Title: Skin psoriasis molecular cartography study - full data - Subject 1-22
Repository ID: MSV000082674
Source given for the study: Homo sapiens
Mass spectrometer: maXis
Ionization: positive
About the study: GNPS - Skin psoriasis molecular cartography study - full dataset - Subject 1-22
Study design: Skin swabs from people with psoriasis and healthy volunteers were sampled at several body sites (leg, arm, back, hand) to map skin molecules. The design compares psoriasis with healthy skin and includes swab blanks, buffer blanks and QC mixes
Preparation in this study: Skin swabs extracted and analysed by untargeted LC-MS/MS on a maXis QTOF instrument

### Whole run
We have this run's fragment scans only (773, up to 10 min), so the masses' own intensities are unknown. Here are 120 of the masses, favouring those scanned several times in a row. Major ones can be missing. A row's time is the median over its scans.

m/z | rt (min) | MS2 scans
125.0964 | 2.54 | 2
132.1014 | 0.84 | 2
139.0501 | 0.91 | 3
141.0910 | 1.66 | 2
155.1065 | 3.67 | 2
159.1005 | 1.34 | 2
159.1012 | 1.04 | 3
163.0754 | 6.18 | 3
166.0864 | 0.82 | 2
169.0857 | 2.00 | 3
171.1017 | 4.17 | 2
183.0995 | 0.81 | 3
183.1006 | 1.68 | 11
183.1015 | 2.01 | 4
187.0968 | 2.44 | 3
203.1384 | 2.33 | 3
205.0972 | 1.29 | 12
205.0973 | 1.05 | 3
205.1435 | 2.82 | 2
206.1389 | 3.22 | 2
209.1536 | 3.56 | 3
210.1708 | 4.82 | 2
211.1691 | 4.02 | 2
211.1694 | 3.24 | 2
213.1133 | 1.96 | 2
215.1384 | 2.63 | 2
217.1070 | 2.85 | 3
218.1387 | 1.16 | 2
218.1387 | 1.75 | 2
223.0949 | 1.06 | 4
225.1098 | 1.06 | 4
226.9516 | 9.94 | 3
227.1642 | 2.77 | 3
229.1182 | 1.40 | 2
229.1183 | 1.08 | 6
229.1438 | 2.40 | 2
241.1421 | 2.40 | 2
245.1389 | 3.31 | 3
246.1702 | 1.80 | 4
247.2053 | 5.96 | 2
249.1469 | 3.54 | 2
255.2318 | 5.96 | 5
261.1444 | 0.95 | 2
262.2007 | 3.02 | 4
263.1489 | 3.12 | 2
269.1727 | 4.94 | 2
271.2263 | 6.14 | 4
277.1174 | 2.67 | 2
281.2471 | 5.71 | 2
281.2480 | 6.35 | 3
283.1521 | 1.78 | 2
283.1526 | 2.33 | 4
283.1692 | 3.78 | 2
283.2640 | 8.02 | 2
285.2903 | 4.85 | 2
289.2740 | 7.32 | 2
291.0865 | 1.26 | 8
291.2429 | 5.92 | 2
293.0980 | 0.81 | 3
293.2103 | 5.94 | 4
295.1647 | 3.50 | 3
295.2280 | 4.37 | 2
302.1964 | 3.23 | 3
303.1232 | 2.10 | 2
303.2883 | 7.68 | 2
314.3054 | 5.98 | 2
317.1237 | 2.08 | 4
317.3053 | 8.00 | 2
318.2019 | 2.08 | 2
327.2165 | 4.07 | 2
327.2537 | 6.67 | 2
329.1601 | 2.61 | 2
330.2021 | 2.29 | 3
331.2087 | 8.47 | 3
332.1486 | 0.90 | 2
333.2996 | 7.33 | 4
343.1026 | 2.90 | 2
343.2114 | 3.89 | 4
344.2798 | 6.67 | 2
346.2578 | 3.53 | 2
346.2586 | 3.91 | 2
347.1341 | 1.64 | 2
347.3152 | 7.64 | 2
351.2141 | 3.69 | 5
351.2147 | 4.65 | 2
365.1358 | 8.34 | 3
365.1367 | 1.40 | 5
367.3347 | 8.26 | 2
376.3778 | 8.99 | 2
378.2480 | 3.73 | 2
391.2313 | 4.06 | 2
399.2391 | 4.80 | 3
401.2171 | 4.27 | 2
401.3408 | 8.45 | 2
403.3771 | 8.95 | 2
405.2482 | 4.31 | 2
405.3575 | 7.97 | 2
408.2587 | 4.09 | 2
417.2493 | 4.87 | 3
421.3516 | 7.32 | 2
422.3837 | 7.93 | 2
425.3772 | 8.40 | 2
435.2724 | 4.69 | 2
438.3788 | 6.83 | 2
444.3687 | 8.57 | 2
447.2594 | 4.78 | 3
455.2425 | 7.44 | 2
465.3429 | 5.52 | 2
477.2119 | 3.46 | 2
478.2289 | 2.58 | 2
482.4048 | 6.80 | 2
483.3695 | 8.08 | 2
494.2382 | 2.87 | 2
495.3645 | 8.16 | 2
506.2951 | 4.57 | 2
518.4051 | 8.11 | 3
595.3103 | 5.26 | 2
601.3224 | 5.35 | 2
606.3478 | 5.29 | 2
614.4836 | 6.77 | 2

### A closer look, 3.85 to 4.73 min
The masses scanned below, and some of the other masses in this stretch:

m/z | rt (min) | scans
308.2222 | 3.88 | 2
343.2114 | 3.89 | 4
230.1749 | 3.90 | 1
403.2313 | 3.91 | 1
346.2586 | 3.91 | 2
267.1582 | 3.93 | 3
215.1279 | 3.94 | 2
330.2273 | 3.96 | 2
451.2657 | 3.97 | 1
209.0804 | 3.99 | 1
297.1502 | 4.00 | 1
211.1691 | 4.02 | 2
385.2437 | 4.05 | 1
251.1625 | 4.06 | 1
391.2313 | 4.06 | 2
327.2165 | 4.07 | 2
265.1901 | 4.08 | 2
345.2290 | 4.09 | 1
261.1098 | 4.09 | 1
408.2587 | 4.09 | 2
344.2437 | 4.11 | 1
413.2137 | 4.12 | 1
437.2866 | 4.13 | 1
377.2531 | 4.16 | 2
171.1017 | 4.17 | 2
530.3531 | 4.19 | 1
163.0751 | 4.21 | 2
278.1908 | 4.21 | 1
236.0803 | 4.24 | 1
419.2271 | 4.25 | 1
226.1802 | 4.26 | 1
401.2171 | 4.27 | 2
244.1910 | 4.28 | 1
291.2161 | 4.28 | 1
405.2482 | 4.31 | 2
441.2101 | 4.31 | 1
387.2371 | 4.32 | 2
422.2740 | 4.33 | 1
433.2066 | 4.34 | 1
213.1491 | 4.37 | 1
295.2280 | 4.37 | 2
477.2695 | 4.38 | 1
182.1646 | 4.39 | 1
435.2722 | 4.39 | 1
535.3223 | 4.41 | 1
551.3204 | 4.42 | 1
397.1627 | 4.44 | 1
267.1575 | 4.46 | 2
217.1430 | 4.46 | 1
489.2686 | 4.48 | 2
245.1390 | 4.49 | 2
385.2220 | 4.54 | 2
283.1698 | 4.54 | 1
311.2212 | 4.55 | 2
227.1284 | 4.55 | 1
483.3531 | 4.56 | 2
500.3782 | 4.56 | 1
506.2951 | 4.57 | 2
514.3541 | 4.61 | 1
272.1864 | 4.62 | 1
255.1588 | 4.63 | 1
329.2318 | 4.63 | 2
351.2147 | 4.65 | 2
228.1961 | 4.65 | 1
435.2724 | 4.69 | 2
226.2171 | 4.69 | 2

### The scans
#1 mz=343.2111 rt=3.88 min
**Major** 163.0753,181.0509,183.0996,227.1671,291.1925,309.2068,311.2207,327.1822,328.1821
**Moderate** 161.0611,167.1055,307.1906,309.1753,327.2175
Best ion formula, uncertain: C18H31O6+. This scan alone may not settle the call.

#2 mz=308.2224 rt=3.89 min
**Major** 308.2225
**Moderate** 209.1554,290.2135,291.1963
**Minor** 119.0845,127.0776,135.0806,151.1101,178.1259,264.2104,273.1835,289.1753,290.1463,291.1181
Composition C18H30NO3+; not identified further.

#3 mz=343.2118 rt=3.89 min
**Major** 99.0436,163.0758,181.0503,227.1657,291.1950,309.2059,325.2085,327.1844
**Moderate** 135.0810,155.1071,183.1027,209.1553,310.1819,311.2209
Best ion formula, uncertain: C18H31O6+. This scan alone may not settle the call.

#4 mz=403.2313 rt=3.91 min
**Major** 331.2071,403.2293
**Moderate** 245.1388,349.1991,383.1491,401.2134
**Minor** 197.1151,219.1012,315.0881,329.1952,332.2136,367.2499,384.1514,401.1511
C18H36NaO8+; most likely C18H36O8 as [M+Na]+. No structure assigned. This scan alone may not settle the call. Estimated probability 0.73.
Peaks: 197.1151 C9H18NaO3+; 219.1012 C13H15O3+; 245.1388 C12H21O5+; 331.2071 C15H32NaO6+ (C3H4O2 lost); 403.2293 C18H36NaO8+ (precursor)
Structure candidates for C18H36O8 [M+Na]+, most likely first: CC(O)COC(C)COC(C)COC(C)COC(C)COCCC(=O)O, p=0.23; CCC(C)COCCOCCOCCOCCOCCOCCC(=O)O, p=0.09; none of these, p=0.68

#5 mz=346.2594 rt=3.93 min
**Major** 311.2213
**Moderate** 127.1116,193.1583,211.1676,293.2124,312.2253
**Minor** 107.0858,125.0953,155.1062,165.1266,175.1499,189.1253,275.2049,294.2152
Best ion formula, uncertain: C18H36NO5+. This scan alone may not settle the call. Estimated probability 0.81.
Peaks: 107.0858 C8H11+; 125.0953 C8H13O+; 127.1116 C8H15O+; 155.1062 C9H15O2+ (C9H21NO3 lost); 165.1266 C11H17O+; 293.2124 C18H29O3+ (2 H2O + NH3 lost); 311.2213 C18H31O4+ (H2O + NH3 lost)

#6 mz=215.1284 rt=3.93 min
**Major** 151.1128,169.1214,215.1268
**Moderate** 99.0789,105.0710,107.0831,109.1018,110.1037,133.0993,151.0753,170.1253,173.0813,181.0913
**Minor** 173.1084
Best ion formula, uncertain: C11H19O4+. Estimated probability 0.63.
Peaks: 105.0710 C8H9+; 109.1018 C8H13+ (C3H6O4 lost); 151.0753 C9H11O2+; 151.1128 C10H15O+ (CH2O2 + H2O lost); 169.1214 C10H17O2+ (CH2O2 lost); 173.0813 C8H13O4+ (C3H6 lost); 215.1268 C11H19O4+ (precursor)

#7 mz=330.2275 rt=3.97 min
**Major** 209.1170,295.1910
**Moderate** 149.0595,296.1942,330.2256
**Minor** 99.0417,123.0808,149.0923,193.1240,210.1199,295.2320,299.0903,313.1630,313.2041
Composition C17H32NO5+; not identified further. This scan alone may not settle the call. Estimated probability 0.96.
Peaks: 123.0808 C8H11O+; 149.0595 C9H9O2+; 295.1910 C17H27O4+ (H2O + NH3 lost); 330.2256 C17H32NO5+ (precursor)

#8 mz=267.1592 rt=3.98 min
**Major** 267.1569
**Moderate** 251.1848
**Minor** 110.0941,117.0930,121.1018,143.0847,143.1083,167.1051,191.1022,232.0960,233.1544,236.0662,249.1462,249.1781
C15H23O4+; most likely C15H22O4 as [M+H]+. No structure assigned.

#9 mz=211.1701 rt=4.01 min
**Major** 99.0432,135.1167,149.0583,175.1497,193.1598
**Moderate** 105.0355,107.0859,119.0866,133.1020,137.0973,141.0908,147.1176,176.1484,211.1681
C13H23O2+; most likely C13H22O2 as [M+H]+. No structure assigned. Estimated probability 0.94.
Peaks: 99.0432 C5H7O2+ (C8H16 lost); 107.0859 C8H11+ (C5H12O2 lost); 133.1020 C10H13+; 135.1167 C10H15+ (C3H8O2 lost); 137.0973 C9H13O+ (C4H10O lost); 141.0908 C8H13O2+ (C5H10 lost); 147.1176 C11H15+; 193.1598 C13H21O+ (H2O lost); 211.1681 C13H23O2+ (precursor)

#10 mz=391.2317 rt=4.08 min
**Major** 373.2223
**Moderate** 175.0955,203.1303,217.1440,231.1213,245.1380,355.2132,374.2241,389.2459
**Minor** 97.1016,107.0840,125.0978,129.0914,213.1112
Best ion formula, uncertain: C19H35O8+.
Peaks: 97.1016 C7H13+; 129.0914 C7H13O2+; 175.0955 C8H15O4+; 213.1112 C11H17O4+ (C8H18O4 lost); 217.1440 C11H21O4+ (C8H14O4 lost); 231.1213 C11H19O5+ (C8H16O3 lost); 245.1380 C12H21O5+ (C7H14O3 lost); 355.2132 C19H31O6+ (2 H2O lost); 373.2223 C19H33O7+ (H2O lost)

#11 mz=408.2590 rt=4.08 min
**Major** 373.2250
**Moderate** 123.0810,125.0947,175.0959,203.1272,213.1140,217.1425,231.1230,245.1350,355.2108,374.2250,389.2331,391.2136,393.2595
Best ion formula, uncertain: C19H38NO8+.
Peaks: 123.0810 C8H11O+; 175.0959 C8H15O4+; 203.1272 C10H19O4+; 213.1140 C14H15NO+•; 217.1425 C11H21O4+ (C8H17NO4 lost); 231.1230 C11H19O5+ (C8H19NO3 lost); 355.2108 C19H31O6+ (2 H2O + NH3 lost); 373.2250 C19H33O7+ (H2O + NH3 lost)

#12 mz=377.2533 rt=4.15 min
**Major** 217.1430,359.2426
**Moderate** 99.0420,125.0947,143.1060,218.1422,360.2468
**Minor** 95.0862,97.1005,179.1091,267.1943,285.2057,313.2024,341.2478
Best ion formula, uncertain: C19H37O7+.
Peaks: 95.0862 C7H11+; 97.1005 C7H13+; 143.1060 C8H15O2+; 217.1430 C11H21O4+ (C8H16O3 lost); 267.1943 C16H27O3+; 285.2057 C16H29O4+ (C3H8O3 lost); 313.2024 C17H29O5+; 359.2426 C19H35O6+ (H2O lost)

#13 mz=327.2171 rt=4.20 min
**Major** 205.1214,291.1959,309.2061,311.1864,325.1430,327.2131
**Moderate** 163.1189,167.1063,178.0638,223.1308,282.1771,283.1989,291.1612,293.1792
Best ion formula, uncertain: C18H31O5+.

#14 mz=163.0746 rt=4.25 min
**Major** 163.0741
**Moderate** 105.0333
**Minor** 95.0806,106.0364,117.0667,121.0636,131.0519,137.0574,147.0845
Composition C10H11O2+; not identified further. This scan alone may not settle the call. Estimated probability 0.97.
Peaks: 105.0333 C7H5O+ (C3H6O lost); 121.0636 C8H9O+ (C2H2O lost); 163.0741 C10H11O2+ (precursor)
Structure candidates for C10H10O2 [M+H]+, most likely first: 3-methoxy-1-phenylprop-2-en-1-one, COC=CC(=O)c1ccccc1, p=0.11; Benzoylacetone, CC(=O)CC(=O)c1ccccc1, p=0.04; none of these, p=0.85

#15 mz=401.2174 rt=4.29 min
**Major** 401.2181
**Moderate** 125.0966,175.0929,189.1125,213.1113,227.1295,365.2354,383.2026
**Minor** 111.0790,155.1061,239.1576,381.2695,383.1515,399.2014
Best ion formula, uncertain: C20H33O8+.

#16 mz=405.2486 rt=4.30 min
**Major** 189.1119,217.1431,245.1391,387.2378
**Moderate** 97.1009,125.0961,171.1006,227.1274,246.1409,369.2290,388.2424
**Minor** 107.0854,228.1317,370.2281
Best ion formula, uncertain: C20H37O8+.
Peaks: 97.1009 C7H13+; 107.0854 C8H11+; 125.0961 C8H13O+; 171.1006 C9H15O3+; 189.1119 C9H17O4+; 217.1431 C11H21O4+ (C9H16O4 lost); 227.1274 C12H19O4+ (C8H18O4 lost); 245.1391 C12H21O5+ (C8H16O3 lost); 369.2290 C20H33O6+ (2 H2O lost); 387.2378 C20H35O7+ (H2O lost)

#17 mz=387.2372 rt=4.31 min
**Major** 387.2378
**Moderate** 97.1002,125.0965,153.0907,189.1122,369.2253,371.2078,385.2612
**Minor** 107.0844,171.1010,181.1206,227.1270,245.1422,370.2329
Best ion formula, uncertain: C20H35O7+. Estimated probability 0.76.
Peaks: 97.1002 C7H13+; 107.0844 C8H11+; 125.0965 C8H13O+; 153.0907 C9H13O2+; 171.1010 C9H15O3+; 189.1122 C9H17O4+ (C11H18O3 lost); 227.1270 C12H19O4+ (C8H16O3 lost); 369.2253 C20H33O6+ (H2O lost); 370.2329 C20H34O6+•; 371.2078 C19H31O7+ (CH4 lost); 387.2378 C20H35O7+ (precursor)
Structure candidates for C20H34O7 [M+H]+, most likely first: Scleroketide A, CCCCCC=CC(=O)OC1C(C)OC(C)(C(O)C(C)C(=O)O)C(O)C1C, p=0.14; CCCCCCCCCCCCC(=O)COC1=C(O)C(=O)OC1C(O)CO, p=0.06; CCCCC(O)CCC(=O)OC1C(C)OC2(C)C(O)C(C)C(=O)OC2C1C (in silico), p=0.03; none of these, p=0.77

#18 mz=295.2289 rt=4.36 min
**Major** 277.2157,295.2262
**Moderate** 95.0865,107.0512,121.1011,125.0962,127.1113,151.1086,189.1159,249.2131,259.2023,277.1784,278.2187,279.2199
Composition C18H31O3+; not identified further. This scan alone may not settle the call.

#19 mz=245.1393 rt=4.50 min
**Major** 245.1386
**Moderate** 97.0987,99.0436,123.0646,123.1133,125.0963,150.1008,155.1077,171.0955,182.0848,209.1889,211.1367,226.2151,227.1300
Best ion formula, uncertain: C12H21O5+. This scan alone may not settle the call.

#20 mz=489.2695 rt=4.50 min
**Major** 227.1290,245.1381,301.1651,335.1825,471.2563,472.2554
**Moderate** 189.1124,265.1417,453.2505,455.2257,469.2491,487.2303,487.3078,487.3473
Best ion formula, uncertain: C24H41O10+. This scan alone may not settle the call.

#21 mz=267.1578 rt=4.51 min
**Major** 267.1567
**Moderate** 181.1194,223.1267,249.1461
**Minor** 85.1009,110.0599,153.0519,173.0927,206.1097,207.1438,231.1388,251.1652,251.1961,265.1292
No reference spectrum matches. No formula scored well. Losses from the precursor: H2O to 249.1461. Low-mass fragments fit 85.1009 C6H13+.

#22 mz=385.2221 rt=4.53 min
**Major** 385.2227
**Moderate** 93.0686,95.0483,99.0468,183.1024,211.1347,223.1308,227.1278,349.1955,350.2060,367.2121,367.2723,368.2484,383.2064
C20H33O7+; most likely C20H32O7 as [M+H]+. No structure assigned.

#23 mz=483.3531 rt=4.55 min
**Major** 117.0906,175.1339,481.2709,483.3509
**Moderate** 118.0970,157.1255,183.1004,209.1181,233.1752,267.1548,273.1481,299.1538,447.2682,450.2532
[M+H]+ of C24H50O9, probably PPG (8), CC(O)COC(C)COC(C)COC(C)COC(C)COC(C)COC(C)COC(C)CO.

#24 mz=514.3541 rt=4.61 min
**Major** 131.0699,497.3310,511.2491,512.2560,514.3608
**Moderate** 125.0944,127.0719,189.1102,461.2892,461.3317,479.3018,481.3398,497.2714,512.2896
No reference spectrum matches. No formula scored well.

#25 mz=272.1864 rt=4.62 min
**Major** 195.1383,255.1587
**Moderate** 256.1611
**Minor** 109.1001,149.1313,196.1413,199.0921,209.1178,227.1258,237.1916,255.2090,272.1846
Best ion formula, uncertain: C14H26NO4+. This scan alone may not settle the call. Estimated probability 0.77.
Peaks: 109.1001 C8H13+ (C6H13NO4 lost); 149.1313 C11H17+ (C3H9NO4 lost); 195.1383 C12H19O2+ (C2H7NO2 lost); 209.1178 C12H17O3+; 255.1587 C14H23O4+ (NH3 lost); 272.1846 C14H26NO4+ (precursor)

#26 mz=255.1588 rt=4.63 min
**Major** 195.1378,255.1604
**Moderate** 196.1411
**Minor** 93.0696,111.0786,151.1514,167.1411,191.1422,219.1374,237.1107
C14H23O4+; most likely C14H22O4 as [M+H]+. No structure assigned. Estimated probability 0.80.
Peaks: 93.0696 C7H9+ (C7H14O4 lost); 191.1422 C13H19O+ (CH2O2 + H2O lost); 195.1378 C12H19O2+ (C2H4O2 lost); 219.1374 C14H19O2+ (2 H2O lost); 255.1604 C14H23O4+ (precursor)

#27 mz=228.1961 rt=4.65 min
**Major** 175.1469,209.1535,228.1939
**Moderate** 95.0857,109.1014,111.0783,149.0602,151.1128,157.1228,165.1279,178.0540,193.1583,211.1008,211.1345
Best ion formula, uncertain: C13H26NO2+.

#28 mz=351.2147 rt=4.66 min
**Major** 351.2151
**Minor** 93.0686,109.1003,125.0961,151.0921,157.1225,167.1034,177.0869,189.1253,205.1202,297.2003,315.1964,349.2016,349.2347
Best ion formula, uncertain: C20H31O5+. This scan alone may not settle the call.

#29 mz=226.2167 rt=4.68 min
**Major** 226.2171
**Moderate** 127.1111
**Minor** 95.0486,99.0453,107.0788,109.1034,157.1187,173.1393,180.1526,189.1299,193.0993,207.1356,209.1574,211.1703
Best ion formula, uncertain: C14H28NO+.

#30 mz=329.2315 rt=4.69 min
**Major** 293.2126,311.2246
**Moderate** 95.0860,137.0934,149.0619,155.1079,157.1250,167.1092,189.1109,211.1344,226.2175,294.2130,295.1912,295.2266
Composition C18H33O5+; not identified further.

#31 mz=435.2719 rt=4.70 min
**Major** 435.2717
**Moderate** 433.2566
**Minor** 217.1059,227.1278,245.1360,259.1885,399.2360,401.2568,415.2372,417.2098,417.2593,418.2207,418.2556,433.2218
Best ion formula, uncertain: C23H40NaO6+. This ion alone may not settle the call.

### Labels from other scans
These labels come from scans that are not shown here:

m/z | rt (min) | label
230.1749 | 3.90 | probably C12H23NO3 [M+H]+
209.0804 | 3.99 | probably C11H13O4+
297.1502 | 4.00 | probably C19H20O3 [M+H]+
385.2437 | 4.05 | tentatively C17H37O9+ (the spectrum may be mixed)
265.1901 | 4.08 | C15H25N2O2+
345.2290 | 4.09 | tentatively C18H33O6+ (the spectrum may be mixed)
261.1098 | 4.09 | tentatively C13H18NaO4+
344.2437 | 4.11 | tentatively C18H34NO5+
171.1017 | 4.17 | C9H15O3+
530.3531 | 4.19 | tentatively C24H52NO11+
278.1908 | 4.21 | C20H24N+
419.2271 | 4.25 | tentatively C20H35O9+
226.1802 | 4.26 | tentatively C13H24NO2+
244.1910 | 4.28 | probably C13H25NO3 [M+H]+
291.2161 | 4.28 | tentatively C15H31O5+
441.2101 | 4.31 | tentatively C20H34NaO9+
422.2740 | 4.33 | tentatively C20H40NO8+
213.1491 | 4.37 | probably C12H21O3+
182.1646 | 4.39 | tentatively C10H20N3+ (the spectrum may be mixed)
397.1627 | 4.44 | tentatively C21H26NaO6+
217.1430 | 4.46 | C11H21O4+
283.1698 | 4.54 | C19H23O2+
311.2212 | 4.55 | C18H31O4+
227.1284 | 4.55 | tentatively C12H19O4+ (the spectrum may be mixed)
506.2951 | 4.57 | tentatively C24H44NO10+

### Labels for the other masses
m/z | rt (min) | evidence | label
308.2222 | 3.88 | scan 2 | probably C18H30NO3+
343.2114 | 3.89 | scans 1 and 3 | tentatively C18H31O6+
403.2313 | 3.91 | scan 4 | probably C18H36O8 [M+Na]+
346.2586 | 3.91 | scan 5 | tentatively C18H36NO5+
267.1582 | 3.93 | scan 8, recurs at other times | probably C15H22O4 [M+H]+ (perhaps background, or a peak's tail)
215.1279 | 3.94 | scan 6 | tentatively C11H19O4+
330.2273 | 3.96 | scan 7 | probably C17H32NO5+
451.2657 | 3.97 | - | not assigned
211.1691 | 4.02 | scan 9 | probably C13H22O2 [M+H]+
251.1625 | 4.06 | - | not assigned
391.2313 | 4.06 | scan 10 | tentatively C19H35O8+
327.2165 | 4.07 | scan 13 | tentatively C18H31O5+
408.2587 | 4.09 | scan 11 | tentatively C19H38NO8+
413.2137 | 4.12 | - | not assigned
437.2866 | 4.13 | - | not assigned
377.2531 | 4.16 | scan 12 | tentatively C19H37O7+
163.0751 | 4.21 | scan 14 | probably C10H11O2+
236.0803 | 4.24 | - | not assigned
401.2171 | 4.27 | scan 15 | tentatively C20H33O8+
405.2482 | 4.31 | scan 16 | tentatively C20H37O8+
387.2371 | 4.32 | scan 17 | tentatively C20H35O7+
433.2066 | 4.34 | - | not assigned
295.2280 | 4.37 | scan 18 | probably C18H31O3+
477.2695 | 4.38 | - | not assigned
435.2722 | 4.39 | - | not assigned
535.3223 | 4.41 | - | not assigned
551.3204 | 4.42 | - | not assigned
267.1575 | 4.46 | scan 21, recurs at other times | not assigned (perhaps background, or a peak's tail)
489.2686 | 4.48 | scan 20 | tentatively C24H41O10+
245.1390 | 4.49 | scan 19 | tentatively C12H21O5+
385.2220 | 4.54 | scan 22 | probably C20H32O7 [M+H]+
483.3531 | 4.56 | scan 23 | likely PPG (8), C24H50O9 [M+H]+, usually a lab contaminant
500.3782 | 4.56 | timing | probably [M+NH4]+ of the molecule that gives 483.3531 (likely PPG (8)), usually a lab contaminant
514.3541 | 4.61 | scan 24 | not assigned
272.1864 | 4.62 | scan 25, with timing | probably [M+NH4]+ of the molecule that gives 255.1588 (C14H22O4)
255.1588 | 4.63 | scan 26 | probably C14H22O4 [M+H]+
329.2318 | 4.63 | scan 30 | probably C18H33O5+
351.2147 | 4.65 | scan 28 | tentatively C20H31O5+
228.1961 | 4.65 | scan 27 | tentatively C13H26NO2+
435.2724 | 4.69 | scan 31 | tentatively C23H40NaO6+
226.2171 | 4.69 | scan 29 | tentatively C14H28NO+

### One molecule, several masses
- At 4.56 min, 2 masses probably come from one molecule, likely PPG (8) (C24H50O9), usually a lab contaminant: 483.3531 [M+H]+ and 500.3782 [M+NH4]+.
- At 4.63 min, 2 masses probably come from one molecule, C14H22O4: 255.1588 [M+H]+ and 272.1864 [M+NH4]+.